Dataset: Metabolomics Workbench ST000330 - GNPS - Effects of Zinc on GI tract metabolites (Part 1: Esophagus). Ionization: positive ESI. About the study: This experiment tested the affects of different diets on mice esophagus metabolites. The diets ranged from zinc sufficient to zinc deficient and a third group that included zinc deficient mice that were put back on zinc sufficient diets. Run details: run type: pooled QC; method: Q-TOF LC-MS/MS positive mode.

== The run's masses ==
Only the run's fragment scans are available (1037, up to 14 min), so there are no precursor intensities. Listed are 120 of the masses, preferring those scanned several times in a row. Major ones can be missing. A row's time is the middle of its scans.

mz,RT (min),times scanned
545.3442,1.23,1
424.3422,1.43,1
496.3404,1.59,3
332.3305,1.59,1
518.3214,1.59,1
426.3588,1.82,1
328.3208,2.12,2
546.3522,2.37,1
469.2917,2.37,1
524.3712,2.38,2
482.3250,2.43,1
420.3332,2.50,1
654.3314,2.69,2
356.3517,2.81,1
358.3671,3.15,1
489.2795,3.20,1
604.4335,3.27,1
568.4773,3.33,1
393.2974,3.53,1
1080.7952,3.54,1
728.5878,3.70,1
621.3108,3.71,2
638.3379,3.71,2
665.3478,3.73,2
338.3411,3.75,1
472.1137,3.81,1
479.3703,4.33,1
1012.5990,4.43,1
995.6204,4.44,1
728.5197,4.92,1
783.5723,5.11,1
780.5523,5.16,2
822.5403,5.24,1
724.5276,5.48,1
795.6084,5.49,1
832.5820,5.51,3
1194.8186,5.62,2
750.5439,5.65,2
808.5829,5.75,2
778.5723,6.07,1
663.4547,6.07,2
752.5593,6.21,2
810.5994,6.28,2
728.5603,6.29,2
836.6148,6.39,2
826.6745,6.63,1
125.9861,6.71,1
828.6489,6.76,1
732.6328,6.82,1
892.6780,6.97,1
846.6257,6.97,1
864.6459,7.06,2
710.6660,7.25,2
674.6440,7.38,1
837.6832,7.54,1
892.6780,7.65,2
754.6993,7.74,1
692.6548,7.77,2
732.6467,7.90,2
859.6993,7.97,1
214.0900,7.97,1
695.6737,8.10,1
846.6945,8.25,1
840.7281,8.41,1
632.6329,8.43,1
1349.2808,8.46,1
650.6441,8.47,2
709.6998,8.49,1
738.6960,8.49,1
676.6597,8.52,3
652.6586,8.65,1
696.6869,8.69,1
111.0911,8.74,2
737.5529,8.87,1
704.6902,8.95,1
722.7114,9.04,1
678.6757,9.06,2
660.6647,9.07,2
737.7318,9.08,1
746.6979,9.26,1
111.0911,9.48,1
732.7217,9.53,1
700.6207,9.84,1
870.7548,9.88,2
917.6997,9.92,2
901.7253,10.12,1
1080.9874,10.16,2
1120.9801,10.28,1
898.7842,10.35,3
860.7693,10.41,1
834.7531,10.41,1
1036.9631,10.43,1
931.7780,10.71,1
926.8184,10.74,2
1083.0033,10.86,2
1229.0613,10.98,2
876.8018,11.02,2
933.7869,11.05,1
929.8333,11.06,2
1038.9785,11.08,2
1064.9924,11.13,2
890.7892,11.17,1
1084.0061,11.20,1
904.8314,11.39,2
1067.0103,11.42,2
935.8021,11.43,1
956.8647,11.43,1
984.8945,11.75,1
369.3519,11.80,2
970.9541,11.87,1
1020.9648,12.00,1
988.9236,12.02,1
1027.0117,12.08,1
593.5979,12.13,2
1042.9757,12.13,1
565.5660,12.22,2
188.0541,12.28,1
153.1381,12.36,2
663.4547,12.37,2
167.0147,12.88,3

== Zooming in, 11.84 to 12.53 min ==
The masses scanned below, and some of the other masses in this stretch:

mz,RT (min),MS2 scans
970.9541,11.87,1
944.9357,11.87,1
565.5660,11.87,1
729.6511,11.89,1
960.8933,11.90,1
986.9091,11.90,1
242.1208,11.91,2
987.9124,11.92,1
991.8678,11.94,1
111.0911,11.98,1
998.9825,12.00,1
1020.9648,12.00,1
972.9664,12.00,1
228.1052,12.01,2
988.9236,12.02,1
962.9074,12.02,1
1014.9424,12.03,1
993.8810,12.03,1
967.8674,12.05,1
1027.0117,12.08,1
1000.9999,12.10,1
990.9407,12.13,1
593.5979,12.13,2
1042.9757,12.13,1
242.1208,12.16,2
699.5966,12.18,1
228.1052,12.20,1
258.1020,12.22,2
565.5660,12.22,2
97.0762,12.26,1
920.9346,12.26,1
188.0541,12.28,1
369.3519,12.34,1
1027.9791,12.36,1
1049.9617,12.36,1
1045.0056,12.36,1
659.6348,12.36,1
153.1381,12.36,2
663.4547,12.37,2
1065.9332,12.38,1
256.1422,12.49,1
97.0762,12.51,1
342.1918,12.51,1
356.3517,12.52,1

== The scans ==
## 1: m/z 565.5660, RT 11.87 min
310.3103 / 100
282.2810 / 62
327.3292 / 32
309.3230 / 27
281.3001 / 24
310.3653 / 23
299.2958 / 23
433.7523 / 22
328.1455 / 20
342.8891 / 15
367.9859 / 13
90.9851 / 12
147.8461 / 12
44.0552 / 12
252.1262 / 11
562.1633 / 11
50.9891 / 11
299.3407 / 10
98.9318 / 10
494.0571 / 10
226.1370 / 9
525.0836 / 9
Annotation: Ion formula probably C36H73N2O2+. Much of the strong signal is not assigned to this ion.

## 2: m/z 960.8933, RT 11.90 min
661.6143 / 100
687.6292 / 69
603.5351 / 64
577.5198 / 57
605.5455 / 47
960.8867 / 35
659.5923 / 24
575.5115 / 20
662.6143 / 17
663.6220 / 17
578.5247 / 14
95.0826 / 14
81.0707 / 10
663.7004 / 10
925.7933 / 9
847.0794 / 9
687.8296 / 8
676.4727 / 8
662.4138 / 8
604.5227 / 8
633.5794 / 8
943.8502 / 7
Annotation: Lipid: TG 58:2 (C61H114O6, [M+NH4]+).
Peak formulas, by exact mass:
- 960.8867: precursor
- 659.5923: C43H79O4+
- 633.5794: C41H77O4+
- 605.5455: C39H73O4+

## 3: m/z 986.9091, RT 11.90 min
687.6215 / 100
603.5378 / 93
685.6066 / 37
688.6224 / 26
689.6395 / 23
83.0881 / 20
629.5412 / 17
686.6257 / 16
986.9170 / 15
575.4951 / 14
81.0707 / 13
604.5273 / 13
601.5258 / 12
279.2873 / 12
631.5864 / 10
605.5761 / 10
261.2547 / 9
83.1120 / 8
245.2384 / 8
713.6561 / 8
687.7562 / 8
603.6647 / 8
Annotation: Ion formula C63H120NO6+; adduct and structure open.

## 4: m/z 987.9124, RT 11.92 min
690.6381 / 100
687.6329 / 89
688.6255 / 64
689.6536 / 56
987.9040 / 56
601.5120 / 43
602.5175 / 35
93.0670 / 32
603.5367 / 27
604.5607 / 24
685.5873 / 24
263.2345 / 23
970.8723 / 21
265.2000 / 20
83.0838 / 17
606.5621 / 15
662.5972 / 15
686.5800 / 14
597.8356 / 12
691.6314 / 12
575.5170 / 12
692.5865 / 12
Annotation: Ion formula C63H120NO6+; adduct and structure open. What was isolated is the M+1 isotope of that ion.

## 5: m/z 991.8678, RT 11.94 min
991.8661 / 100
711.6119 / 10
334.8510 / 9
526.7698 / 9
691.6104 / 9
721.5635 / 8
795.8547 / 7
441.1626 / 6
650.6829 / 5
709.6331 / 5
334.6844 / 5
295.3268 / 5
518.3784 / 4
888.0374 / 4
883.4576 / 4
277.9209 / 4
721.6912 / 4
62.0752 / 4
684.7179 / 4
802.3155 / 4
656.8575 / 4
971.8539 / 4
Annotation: Ion formula C63H116NaO6+; adduct and structure open. Another ion of the same compound would help confirm this.

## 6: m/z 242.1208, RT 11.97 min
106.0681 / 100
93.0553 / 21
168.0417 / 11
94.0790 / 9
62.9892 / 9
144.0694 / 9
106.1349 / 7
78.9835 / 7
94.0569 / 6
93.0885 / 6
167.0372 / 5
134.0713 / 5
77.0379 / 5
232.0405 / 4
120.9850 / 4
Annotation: Ion formula probably C12H20NO2S+. This scan alone may not settle the call. Estimated probability 0.75.
Peak formulas, by exact mass:
- 106.0681: C4H12NS+ (loss of C8H8O2)
- 78.9835: CH3O2S+ (loss of C11H17N)
- 77.0379: C6H5+ (loss of C6H15NO2S)
- 62.9892: CH3OS+ (loss of C11H17NO)

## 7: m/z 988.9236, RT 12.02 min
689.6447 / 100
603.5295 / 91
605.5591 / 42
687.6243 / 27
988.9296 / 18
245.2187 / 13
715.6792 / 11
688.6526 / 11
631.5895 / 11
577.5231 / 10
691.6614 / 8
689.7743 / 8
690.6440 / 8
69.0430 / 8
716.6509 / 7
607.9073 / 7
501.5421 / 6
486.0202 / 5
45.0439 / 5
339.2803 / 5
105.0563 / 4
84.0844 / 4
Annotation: [M+NH4]+ of TG 60:2, C63H118O6 (rule-based lipid annotation).
Peak formulas, by exact mass:
- 988.9296: precursor
- 716.6509: C46H86NO4+
- 687.6243: C45H83O4+
- 603.5295: C39H71O4+

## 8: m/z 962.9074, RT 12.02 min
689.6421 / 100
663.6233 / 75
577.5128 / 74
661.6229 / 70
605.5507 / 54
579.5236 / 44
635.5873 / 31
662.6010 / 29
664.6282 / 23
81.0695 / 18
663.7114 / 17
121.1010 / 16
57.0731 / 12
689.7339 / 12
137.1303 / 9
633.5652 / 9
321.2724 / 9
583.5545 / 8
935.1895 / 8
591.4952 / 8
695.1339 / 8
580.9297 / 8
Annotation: Lipid: TG 58:1 (C61H116O6, [M+NH4]+).
Peak formulas, by exact mass:
- 689.6421: C45H85O4+
- 663.6233: C43H83O4+
- 121.1010: C9H13+
- 81.0695: C6H9+

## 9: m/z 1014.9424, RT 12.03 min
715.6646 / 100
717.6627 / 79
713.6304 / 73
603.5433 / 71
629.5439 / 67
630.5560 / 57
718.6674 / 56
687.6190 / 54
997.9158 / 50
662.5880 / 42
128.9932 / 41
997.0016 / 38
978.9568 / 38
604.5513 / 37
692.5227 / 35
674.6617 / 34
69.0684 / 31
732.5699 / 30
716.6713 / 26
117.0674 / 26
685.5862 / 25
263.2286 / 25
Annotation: Ion formula C65H124NO6+; adduct and structure open.

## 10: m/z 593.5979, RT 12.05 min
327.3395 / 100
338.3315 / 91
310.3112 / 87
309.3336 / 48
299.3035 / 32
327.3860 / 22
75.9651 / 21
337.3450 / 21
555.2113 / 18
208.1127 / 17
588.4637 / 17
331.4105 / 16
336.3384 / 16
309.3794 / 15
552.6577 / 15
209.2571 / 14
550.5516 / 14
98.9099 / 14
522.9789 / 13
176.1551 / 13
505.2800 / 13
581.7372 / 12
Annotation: C38H77N2O2+; most likely C38H76N2O2 as [M+H]+. No structure assigned.

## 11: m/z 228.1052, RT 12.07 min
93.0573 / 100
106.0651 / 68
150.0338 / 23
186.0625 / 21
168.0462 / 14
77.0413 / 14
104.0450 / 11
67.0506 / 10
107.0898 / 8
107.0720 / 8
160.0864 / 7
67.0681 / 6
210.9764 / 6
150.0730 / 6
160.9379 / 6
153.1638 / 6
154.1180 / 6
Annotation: Ion formula probably C11H18NO2S+. The call may need more than this one scan. Estimated probability 0.79.
Peak formulas, by exact mass:
- 168.0462: C8H10NOS+ (loss of C3H8O)
- 106.0651: C7H8N+ (loss of C4H10O2S)
- 93.0573: C6H7N+•
- 77.0413: C3H9S+ (loss of C8H9NO2)

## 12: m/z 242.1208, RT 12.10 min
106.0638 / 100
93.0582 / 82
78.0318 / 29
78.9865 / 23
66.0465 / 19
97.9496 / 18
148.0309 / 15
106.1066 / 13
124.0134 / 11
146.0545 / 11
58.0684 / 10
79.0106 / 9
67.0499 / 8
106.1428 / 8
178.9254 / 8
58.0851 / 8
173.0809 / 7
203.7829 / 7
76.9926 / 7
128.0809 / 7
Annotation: Ion formula probably C12H20NO2S+.

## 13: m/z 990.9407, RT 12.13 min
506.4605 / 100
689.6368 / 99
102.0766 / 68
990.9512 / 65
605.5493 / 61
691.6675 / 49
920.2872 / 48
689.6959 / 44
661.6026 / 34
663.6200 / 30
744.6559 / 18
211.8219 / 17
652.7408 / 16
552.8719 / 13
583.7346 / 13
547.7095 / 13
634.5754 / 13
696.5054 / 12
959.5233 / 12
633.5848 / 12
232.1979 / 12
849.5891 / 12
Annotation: Ion formula probably C63H124NO6+.

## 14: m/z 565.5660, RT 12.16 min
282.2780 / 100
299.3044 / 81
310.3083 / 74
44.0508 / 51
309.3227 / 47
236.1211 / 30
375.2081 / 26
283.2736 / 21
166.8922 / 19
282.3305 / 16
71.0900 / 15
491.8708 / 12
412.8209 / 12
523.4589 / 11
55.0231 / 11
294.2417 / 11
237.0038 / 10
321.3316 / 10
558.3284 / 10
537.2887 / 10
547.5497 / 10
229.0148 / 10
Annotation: Ion formula probably C36H73N2O2+.

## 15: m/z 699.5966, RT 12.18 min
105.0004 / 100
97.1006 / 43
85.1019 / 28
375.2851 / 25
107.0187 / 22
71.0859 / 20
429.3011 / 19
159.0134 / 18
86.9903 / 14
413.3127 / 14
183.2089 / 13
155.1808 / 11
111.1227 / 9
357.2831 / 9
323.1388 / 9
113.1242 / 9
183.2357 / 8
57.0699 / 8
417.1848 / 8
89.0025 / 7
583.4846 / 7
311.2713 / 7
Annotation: Unknown.

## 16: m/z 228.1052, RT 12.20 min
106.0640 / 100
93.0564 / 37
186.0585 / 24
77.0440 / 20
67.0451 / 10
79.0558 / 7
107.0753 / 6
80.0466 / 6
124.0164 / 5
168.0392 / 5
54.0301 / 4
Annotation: Ion formula probably C11H18NO2S+. The call may need more than this one scan. Estimated probability 0.79.
Peak formulas, by exact mass:
- 106.0640: C7H8N+ (loss of C4H10O2S)
- 93.0564: C6H7N+•

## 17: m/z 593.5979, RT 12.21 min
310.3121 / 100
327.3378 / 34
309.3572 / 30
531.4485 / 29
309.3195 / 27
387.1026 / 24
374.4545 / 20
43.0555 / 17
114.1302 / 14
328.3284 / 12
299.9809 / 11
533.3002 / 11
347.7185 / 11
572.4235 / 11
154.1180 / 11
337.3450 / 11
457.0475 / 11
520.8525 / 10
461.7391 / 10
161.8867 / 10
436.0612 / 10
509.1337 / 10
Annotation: C38H77N2O2+; most likely C38H76N2O2 as [M+H]+. No structure assigned. Much of the strong signal is not assigned to this ion.

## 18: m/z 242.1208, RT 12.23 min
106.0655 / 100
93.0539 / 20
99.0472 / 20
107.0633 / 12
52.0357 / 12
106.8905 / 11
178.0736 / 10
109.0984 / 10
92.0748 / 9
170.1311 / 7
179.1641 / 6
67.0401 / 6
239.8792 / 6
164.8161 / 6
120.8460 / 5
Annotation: Ion formula probably C12H20NO2S+. This scan alone may not settle the call. Estimated probability 0.75.
Peak formulas, by exact mass:
- 106.0655: C7H8N+ (loss of C5H12O2S)

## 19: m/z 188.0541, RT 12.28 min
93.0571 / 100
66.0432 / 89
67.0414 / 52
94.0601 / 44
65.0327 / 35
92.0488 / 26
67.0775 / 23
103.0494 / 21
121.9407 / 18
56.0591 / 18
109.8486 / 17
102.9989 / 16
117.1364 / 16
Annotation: Not annotated.

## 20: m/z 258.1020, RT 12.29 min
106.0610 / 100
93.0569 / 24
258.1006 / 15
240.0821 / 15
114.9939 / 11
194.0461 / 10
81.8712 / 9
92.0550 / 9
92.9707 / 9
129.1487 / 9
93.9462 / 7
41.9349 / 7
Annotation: No annotation.

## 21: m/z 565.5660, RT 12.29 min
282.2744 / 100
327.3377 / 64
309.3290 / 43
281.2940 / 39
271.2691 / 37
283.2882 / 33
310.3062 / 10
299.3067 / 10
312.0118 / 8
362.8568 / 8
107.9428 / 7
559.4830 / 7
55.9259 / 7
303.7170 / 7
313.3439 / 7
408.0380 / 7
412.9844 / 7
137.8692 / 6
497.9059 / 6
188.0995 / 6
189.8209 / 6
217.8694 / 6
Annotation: Ion formula probably C36H73N2O2+. The call may need more than this one scan.

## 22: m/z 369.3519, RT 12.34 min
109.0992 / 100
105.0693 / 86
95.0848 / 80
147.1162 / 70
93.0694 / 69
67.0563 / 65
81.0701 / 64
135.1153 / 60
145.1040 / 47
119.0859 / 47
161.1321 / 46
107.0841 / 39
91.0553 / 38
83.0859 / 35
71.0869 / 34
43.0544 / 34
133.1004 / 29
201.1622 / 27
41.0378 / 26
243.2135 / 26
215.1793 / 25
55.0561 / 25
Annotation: Ion formula C27H45+; adduct and structure open. Estimated probability 1.00. Class: Steroids and steroid derivatives.
Ranked candidates:
- Cholesterol, CC(C)CCCC(C)C1CCC2C3CC=C4CC(O)CCC4(C)C3CCC12C as [M+H-H2O]+, p=0.05
- CC(C)CCCC(C)C1CCC2C3CCC4CC(O)CC(O)C4(C)C3CCC12C as [M+H-2H2O]+, p=0.04
- 5-beta-cholestan-3-beta,6-beta-diol, CC(C)CCCC(C)C1CCC2C3CC(O)C4CC(O)CCC4(C)C3CCC12C as [M+H-2H2O]+, p=0.04
- something else, p=0.87
Peak formulas, by exact mass:
- 201.1622: C15H21+ (loss of C12H24)
- 161.1321: C12H17+
- 147.1162: C11H15+
- 135.1153: C10H15+
- 133.1004: C10H13+
- 107.0841: C8H11+
- 105.0693: C8H9+
- 95.0848: C7H11+
- 93.0694: C7H9+
- 83.0859: C6H11+
- 81.0701: C6H9+
- 43.0544: C3H7+
- 41.0378: C3H5+

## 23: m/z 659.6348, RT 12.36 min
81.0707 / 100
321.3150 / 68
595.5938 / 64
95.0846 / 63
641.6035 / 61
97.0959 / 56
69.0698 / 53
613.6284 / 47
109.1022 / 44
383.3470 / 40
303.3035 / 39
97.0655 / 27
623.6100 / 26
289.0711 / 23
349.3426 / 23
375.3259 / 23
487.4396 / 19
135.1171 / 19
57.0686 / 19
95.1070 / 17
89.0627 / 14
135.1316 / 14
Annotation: Losses from the precursor: 2 H2O to 623.6100.

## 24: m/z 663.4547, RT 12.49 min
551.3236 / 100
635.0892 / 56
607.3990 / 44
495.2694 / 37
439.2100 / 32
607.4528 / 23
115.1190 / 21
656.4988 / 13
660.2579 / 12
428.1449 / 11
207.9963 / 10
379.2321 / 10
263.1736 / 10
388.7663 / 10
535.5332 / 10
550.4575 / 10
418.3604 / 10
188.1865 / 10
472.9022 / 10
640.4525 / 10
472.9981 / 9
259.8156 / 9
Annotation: Tentatively Tris(2,4-di-tert-butylphenyl)phosphate, CC(C)(C)c1ccc(OP(=O)(Oc2ccc(C(C)(C)C)cc2C(C)(C)C)Oc2ccc(C(C)(C)C)cc2C(C)(C)C)c(C(C)(C)C)c1 (C42H63O4P, [M+H]+). Much of the strong signal is not assigned to this ion.

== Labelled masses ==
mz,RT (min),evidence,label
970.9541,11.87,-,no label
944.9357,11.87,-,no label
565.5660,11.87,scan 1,tentatively C36H73N2O2+ (the spectrum may be mixed)
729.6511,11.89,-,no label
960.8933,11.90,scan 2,"TG 58:2, C61H114O6 [M+NH4]+"
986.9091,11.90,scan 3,probably C63H120NO6+
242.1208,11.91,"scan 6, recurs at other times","tentatively C12H20NO2S+ (perhaps background, or a peak's tail)"
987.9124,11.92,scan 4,perhaps an isotope peak of C63H120NO6+
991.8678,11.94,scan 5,probably C63H116NaO6+
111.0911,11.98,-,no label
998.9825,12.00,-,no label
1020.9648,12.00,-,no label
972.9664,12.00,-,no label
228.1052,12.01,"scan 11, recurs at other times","tentatively C11H18NO2S+ (perhaps background, or a peak's tail)"
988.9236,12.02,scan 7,"TG 60:2, C63H118O6 [M+NH4]+"
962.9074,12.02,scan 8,"TG 58:1, C61H116O6 [M+NH4]+"
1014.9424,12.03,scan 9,probably C65H124NO6+
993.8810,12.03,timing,probably [M+Na]+ of the molecule that gives 988.9236 (TG 60:2)
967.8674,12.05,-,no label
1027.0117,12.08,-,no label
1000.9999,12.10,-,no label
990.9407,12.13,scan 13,tentatively C63H124NO6+
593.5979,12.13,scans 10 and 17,probably C38H76N2O2 [M+H]+
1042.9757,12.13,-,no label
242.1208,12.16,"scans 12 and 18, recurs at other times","tentatively C12H20NO2S+ (perhaps background, or a peak's tail)"
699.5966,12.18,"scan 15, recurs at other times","no label (perhaps background, or a peak's tail)"
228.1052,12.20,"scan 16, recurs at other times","tentatively C11H18NO2S+ (perhaps background, or a peak's tail)"
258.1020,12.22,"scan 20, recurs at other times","no label (perhaps background, or a peak's tail)"
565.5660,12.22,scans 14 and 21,tentatively C36H73N2O2+
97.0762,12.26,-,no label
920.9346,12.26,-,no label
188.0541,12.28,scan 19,no label
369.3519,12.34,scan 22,C27H45+
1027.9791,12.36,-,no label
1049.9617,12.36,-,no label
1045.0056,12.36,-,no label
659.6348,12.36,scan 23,no label
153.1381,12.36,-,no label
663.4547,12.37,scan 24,"tentatively Tris(2,4-di-tert-butylphenyl)phosphate, C42H63O4P [M+H]+ (the spectrum may be mixed), usually a lab contaminant"
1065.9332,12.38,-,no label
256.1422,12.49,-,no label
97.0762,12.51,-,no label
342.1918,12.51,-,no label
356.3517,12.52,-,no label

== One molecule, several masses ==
- At 12.02 min, 2 masses probably come from one molecule, TG 60:2 (C63H118O6): 988.9236 [M+NH4]+ and 993.8810 [M+Na]+.